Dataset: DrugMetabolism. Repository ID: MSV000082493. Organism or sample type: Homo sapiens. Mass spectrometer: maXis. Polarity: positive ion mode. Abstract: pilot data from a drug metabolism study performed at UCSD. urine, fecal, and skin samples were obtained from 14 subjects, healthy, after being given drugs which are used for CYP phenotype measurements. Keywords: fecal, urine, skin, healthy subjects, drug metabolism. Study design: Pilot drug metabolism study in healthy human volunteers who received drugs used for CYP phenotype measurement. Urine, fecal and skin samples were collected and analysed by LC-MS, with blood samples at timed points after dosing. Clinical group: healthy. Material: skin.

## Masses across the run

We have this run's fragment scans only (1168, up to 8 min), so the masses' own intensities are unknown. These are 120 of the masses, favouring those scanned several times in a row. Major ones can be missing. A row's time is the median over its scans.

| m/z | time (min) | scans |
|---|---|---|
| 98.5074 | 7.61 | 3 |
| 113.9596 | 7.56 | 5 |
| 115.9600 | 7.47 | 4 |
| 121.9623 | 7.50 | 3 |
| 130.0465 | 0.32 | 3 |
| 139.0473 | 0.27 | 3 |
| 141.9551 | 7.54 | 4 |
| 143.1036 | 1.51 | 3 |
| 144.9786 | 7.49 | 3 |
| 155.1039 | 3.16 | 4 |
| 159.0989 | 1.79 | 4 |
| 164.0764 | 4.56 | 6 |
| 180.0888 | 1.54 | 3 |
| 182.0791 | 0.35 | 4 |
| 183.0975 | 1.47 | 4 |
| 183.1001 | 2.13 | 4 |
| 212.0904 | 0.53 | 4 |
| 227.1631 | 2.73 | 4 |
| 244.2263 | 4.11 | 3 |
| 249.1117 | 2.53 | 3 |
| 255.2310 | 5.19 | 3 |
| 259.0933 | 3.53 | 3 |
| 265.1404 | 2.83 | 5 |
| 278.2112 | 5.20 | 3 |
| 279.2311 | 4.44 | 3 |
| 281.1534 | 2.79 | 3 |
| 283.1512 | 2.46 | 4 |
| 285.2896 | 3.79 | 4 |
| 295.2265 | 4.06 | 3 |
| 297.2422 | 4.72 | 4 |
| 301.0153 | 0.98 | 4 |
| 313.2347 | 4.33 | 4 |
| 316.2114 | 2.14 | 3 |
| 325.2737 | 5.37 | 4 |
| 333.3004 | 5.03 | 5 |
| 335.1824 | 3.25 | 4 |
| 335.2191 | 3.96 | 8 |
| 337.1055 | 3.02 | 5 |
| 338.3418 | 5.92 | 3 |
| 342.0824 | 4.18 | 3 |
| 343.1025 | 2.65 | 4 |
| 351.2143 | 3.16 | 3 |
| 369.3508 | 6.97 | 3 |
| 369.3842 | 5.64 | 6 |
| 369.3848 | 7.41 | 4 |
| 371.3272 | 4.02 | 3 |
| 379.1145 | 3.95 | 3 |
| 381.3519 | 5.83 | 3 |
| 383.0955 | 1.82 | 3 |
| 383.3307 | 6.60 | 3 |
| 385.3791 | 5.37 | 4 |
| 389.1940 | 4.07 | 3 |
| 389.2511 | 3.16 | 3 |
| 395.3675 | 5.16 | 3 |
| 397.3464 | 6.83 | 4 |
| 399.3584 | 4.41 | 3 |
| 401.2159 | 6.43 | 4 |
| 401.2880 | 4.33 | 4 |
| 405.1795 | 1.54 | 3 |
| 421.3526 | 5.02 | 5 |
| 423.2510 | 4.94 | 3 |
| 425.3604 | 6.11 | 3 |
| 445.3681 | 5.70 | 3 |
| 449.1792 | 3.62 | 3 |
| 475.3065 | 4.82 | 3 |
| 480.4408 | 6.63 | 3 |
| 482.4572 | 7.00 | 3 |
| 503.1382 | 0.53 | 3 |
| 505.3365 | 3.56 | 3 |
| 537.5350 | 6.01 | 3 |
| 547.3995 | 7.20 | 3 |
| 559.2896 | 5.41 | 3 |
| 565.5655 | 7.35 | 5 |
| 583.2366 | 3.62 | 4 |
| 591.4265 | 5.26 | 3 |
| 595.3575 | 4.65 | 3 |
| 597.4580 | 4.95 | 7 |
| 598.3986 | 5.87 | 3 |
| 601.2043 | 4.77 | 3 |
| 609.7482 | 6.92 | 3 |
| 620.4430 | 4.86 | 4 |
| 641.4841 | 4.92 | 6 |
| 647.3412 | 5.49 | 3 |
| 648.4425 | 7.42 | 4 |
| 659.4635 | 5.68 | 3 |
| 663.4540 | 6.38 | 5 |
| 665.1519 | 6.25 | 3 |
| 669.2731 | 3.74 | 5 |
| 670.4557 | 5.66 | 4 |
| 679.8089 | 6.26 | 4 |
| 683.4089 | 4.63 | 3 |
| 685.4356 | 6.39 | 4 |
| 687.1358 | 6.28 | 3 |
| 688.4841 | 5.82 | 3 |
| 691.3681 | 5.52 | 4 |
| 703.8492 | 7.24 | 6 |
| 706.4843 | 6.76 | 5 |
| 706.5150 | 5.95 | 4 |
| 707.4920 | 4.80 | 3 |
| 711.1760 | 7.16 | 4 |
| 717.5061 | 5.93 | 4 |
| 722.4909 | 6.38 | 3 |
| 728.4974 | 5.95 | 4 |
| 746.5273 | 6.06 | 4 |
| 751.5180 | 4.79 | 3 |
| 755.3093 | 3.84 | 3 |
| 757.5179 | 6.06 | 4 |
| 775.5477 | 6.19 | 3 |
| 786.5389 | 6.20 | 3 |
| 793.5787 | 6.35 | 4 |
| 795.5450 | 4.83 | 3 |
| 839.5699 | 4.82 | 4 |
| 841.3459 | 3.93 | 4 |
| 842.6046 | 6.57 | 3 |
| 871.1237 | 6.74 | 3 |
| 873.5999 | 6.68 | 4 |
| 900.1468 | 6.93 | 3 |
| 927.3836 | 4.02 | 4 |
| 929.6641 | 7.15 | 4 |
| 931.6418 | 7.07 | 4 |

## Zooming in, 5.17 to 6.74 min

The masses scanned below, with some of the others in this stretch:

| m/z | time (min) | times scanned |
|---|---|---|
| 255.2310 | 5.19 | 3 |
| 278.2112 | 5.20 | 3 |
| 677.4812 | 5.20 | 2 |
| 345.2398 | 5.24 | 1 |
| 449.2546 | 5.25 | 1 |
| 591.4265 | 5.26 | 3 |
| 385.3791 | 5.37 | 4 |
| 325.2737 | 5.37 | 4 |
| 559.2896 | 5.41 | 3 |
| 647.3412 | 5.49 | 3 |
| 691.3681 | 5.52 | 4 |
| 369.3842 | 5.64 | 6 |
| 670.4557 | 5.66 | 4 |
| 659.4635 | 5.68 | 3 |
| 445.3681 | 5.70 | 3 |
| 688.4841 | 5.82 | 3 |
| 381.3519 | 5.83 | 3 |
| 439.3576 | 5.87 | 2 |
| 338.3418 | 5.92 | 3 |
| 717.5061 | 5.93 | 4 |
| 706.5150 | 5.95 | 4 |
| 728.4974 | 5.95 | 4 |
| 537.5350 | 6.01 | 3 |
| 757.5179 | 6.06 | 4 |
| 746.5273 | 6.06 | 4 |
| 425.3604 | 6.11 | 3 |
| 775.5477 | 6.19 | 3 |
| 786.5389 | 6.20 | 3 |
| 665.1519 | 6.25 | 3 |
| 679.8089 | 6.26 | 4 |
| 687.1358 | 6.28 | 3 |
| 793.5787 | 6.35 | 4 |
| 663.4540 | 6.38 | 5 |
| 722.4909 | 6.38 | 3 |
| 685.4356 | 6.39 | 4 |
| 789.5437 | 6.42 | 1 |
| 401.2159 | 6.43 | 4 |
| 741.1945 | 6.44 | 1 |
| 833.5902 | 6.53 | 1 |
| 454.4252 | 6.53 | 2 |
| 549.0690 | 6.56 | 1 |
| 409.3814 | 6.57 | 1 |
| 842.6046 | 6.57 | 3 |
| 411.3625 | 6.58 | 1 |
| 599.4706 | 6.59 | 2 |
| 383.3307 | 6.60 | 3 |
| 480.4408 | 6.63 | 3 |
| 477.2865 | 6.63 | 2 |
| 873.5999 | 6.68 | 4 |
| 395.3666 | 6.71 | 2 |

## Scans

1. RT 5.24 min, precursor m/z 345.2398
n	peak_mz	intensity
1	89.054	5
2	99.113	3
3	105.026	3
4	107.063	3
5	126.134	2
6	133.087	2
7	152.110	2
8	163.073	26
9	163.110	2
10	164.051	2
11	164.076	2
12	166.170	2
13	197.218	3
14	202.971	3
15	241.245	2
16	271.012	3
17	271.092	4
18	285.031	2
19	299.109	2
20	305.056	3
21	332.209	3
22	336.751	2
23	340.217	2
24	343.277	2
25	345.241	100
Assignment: Best ion formula, uncertain: C20H34NaO3+. Another ion of the same compound would help confirm this.

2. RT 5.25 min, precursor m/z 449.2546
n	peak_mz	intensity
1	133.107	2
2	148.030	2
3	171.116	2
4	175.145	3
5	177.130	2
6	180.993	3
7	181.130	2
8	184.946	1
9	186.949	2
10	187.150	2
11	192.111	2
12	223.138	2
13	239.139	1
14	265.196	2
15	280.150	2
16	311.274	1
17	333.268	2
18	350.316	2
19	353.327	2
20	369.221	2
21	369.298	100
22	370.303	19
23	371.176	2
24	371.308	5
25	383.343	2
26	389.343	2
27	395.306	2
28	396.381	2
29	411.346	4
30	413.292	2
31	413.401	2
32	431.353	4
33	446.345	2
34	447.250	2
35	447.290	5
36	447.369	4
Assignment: [M+Na]+ of C20H42O7S; probably 2-[2-(2-tetradecoxyethoxy)ethoxy]ethyl hydrogen sulfate, CCCCCCCCCCCCCCOCCOCCOCCOS(=O)(=O)O or a near isomer. This scan alone may not settle the call.

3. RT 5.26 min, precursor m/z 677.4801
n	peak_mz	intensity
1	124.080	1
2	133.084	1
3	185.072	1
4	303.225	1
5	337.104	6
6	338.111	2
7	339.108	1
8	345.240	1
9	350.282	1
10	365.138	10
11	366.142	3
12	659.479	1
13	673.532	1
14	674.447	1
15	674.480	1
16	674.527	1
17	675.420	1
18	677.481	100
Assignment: Best ion formula, uncertain: C34H70NaO11+. Another ion of the same compound would help confirm this.

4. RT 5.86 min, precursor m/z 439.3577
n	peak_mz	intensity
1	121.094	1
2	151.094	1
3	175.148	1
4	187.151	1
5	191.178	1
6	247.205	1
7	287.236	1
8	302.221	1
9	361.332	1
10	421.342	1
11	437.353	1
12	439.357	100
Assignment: Best ion formula, uncertain: C30H47O2+.
Candidates for C30H48O3 [M+H-H2O]+, with the chance of each: 0.14 Melilotigenin C, CC1(C)CC(O)C2(C)CCC3(C)C(=CCC4C5(C)CCC(=O)C(C)(CO)C5CCC43C)C2C1; 0.86 something else

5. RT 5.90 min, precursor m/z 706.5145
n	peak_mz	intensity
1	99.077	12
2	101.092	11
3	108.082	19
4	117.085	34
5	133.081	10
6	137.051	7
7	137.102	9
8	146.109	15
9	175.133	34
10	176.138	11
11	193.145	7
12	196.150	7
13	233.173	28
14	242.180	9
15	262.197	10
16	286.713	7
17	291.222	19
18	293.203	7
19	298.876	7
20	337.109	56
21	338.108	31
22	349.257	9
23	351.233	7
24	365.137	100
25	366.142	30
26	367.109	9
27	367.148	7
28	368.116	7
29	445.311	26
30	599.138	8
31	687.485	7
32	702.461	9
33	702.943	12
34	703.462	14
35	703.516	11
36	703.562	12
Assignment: Best ion formula, uncertain: C41H73NO6P+. Another ion of the same compound would help confirm this.

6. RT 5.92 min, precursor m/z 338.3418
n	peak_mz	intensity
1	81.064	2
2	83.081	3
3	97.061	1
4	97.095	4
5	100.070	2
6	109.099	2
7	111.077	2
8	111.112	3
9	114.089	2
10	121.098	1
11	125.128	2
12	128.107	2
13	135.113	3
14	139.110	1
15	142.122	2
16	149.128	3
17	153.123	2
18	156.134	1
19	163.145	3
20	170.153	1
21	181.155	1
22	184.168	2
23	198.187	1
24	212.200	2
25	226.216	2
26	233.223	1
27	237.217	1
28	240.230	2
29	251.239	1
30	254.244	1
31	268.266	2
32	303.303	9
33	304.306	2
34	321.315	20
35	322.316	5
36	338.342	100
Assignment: Likely the lipid FA 22:1 amide (C22H43NO, [M+H]+). This scan alone may not settle the call.

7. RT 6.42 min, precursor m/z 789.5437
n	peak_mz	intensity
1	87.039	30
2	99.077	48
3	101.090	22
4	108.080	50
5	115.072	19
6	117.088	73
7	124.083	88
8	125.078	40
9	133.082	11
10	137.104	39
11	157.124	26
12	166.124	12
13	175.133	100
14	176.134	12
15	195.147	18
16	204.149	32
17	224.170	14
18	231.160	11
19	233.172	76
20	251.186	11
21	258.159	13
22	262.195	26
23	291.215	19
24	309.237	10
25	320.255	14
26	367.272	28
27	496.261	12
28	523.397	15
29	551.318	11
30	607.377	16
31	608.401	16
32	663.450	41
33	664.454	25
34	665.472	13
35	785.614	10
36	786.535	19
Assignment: Best ion formula, uncertain: C46H78O8P+. Another ion of the same compound would help confirm this. Much of the strong signal is not assigned to this ion.

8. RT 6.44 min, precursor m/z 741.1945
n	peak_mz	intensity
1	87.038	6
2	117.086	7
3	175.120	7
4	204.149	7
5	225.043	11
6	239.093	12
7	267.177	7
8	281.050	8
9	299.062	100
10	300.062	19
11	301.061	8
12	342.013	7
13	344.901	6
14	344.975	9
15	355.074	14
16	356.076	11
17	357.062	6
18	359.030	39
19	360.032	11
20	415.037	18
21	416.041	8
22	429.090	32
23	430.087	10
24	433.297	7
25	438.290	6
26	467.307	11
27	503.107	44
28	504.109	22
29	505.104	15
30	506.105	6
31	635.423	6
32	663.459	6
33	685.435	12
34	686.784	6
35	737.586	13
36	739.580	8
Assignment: Reads as siloxane background ion.

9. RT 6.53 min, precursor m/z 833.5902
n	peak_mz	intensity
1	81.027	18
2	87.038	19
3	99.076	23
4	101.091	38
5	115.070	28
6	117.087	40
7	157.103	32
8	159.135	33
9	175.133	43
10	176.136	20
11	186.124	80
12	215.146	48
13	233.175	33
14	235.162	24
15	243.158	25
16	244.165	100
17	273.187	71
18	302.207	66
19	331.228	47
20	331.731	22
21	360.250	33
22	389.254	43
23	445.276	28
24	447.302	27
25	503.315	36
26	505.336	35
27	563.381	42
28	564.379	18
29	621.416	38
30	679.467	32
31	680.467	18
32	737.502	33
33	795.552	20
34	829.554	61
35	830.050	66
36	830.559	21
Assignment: A weak lead: PC 40:7, C48H82NO8P, [M+H]+. What was isolated is the M+1 isotope of that ion.

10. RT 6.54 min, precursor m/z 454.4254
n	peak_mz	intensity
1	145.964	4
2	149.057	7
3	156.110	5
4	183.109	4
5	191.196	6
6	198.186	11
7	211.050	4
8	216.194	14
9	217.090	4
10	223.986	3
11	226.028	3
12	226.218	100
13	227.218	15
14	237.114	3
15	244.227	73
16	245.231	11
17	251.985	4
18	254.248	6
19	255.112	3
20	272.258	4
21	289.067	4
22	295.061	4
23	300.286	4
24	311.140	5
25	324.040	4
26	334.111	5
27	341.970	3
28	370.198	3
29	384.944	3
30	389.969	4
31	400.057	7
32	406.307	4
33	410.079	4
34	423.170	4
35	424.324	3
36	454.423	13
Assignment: Best ion formula, uncertain: C28H56NO3+.

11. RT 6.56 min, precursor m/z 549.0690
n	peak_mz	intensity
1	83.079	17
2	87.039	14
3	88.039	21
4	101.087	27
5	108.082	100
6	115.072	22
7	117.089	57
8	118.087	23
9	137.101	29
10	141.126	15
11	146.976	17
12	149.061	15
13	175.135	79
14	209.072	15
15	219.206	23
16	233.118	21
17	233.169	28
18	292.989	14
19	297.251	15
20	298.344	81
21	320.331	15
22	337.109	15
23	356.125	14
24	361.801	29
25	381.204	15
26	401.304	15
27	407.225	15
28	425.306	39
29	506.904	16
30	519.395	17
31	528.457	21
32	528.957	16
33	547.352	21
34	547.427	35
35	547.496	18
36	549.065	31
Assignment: Small ions: 118.087 C5H12NO2+, 108.082 C7H10N+, 88.039 C3H6NO2+.

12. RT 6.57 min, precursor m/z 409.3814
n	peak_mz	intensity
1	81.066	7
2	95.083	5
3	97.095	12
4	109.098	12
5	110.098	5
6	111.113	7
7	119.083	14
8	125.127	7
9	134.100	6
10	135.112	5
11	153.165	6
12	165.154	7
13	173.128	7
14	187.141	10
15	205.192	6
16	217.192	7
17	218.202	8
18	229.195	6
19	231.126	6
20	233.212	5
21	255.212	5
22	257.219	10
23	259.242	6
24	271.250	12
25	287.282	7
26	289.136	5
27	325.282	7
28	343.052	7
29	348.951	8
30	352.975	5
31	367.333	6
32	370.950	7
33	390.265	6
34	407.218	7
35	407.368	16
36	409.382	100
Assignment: Best ion formula, uncertain: C30H49+. This scan alone may not settle the call.

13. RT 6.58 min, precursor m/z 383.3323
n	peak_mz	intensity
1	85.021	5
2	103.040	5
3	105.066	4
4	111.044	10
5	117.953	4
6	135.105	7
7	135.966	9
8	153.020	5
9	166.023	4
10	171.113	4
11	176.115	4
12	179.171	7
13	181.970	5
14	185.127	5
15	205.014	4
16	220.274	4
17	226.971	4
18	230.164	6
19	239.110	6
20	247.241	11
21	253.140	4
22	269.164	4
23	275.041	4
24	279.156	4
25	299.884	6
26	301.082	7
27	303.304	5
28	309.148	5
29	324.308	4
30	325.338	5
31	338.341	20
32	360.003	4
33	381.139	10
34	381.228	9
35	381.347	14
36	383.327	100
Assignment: Best ion formula, uncertain: C27H43O+. This scan alone may not settle the call.

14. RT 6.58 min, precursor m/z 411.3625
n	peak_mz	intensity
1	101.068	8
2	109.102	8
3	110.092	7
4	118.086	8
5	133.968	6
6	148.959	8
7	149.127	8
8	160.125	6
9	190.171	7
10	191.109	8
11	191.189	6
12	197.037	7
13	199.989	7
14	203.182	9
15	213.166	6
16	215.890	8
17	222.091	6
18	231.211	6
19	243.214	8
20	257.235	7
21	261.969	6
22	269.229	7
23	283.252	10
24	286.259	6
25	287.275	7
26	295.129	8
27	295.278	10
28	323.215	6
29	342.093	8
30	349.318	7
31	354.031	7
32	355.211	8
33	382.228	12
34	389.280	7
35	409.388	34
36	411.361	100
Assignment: Best ion formula, uncertain: C29H47O+. This scan alone may not settle the call.

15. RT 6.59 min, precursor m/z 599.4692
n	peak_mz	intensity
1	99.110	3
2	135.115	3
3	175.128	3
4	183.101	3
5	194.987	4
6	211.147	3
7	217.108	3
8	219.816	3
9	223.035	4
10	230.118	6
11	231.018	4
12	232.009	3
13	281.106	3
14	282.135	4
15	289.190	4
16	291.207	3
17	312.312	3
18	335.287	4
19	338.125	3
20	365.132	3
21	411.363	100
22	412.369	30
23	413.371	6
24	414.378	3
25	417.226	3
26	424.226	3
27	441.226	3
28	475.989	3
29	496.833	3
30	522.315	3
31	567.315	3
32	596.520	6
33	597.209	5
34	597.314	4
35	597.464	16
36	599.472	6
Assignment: Best ion formula, uncertain: C38H63O5+. This scan alone may not settle the call.
Candidates for C38H62O5 [M+H]+, with the chance of each: 0.10 CCC(CCC(C)C1CCC2C3C(=O)C=C4CC(OC(=O)CCCCCCCC(=O)O)CCC4(C)C3CCC12C)C(C)C (in silico); 0.90 something else

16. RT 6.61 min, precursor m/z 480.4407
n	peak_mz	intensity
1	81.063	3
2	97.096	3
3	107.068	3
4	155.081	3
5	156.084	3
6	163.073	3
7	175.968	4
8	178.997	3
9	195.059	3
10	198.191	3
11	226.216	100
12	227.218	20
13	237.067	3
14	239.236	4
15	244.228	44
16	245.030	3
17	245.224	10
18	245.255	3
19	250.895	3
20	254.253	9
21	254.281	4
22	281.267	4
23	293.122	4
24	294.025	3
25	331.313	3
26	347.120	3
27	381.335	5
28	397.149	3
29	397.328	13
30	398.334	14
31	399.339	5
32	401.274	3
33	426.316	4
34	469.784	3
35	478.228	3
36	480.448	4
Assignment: Best ion formula, uncertain: C30H58NO3+. This scan alone may not settle the call.

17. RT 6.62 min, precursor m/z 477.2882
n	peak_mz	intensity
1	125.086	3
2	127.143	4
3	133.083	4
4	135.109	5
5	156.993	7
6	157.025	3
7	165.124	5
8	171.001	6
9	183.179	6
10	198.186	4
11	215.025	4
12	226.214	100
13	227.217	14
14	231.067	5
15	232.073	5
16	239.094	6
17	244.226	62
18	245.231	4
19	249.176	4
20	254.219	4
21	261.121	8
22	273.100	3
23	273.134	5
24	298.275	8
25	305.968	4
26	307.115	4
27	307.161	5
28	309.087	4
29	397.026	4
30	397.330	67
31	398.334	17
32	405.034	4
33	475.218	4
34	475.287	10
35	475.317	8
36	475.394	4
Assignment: Best ion formula, uncertain: C22H46NaO7S+. This scan alone may not settle the call. Much of the strong signal is not assigned to this ion.

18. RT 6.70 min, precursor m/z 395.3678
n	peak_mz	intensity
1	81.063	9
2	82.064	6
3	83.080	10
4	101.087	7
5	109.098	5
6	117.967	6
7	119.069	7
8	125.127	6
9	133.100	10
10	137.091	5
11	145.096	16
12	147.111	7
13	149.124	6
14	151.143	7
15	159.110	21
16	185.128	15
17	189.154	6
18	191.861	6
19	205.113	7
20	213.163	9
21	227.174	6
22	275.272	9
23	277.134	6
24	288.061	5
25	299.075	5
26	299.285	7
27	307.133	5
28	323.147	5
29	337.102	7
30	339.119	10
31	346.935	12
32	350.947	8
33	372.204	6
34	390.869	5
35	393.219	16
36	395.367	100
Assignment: Best ion formula, uncertain: C29H47+. This scan alone may not settle the call.

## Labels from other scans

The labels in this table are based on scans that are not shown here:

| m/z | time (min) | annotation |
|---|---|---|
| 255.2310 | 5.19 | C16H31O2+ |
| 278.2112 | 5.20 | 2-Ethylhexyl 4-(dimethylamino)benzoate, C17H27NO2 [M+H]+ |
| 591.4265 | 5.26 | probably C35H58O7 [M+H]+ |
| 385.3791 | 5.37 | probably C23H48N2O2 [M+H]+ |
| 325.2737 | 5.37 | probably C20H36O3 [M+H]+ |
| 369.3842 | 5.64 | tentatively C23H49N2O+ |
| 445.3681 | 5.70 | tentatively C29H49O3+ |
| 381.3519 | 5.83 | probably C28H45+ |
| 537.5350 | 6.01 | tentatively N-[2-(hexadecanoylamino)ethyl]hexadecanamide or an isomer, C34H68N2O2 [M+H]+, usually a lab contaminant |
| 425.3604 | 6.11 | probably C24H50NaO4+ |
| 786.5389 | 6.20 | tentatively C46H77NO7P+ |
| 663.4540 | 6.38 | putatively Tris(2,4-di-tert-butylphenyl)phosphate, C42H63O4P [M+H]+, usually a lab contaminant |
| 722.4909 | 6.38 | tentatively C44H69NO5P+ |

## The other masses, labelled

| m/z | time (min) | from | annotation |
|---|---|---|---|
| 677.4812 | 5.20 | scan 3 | tentatively C34H70NaO11+ |
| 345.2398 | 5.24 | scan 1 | tentatively C20H34NaO3+ |
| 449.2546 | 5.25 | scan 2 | likely 2-[2-(2-tetradecoxyethoxy)ethoxy]ethyl hydrogen sulfate or an isomer, C20H42O7S [M+Na]+, usually a lab contaminant |
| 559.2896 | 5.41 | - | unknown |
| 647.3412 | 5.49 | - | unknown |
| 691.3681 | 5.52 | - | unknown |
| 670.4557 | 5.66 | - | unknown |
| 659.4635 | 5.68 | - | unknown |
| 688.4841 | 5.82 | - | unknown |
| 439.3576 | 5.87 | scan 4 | tentatively C30H47O2+ |
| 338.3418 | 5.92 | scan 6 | likely FA 22:1 amide, C22H43NO [M+H]+, usually a lab contaminant |
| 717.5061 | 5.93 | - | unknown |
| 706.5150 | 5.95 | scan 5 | tentatively C41H73NO6P+ |
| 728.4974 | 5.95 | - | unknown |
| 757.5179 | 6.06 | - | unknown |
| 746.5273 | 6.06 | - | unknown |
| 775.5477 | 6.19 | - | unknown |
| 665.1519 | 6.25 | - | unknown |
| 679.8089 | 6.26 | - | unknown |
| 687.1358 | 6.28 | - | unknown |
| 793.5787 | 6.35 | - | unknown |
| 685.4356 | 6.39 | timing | probably [M+Na]+ of the molecule that gives 663.4540 (putatively Tris(2,4-di-tert-butylphenyl)phosphate), usually a lab contaminant |
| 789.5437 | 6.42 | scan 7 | tentatively C46H78O8P+ (the spectrum may be mixed) |
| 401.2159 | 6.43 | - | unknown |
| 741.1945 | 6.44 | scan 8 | probably a siloxane background ion |
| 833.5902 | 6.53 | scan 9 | perhaps an isotope peak of C48H83NO8P+ |
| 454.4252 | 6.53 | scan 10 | tentatively C28H56NO3+ |
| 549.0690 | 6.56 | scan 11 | unknown |
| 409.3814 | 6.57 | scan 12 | tentatively C30H49+ |
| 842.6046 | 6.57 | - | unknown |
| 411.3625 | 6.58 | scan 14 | tentatively C29H47O+ |
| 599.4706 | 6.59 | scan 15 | tentatively C38H63O5+ |
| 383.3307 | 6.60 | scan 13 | tentatively C27H43O+ |
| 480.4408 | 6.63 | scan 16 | tentatively C30H58NO3+ |
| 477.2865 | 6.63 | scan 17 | tentatively C22H46NaO7S+ (the spectrum may be mixed) |
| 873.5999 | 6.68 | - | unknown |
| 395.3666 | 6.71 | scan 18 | tentatively C29H47+ |

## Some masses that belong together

- At 6.38 min, 2 masses probably come from one molecule, putatively Tris(2,4-di-tert-butylphenyl)phosphate (C42H63O4P), usually a lab contaminant: 663.4540 [M+H]+ and 685.4356 [M+Na]+.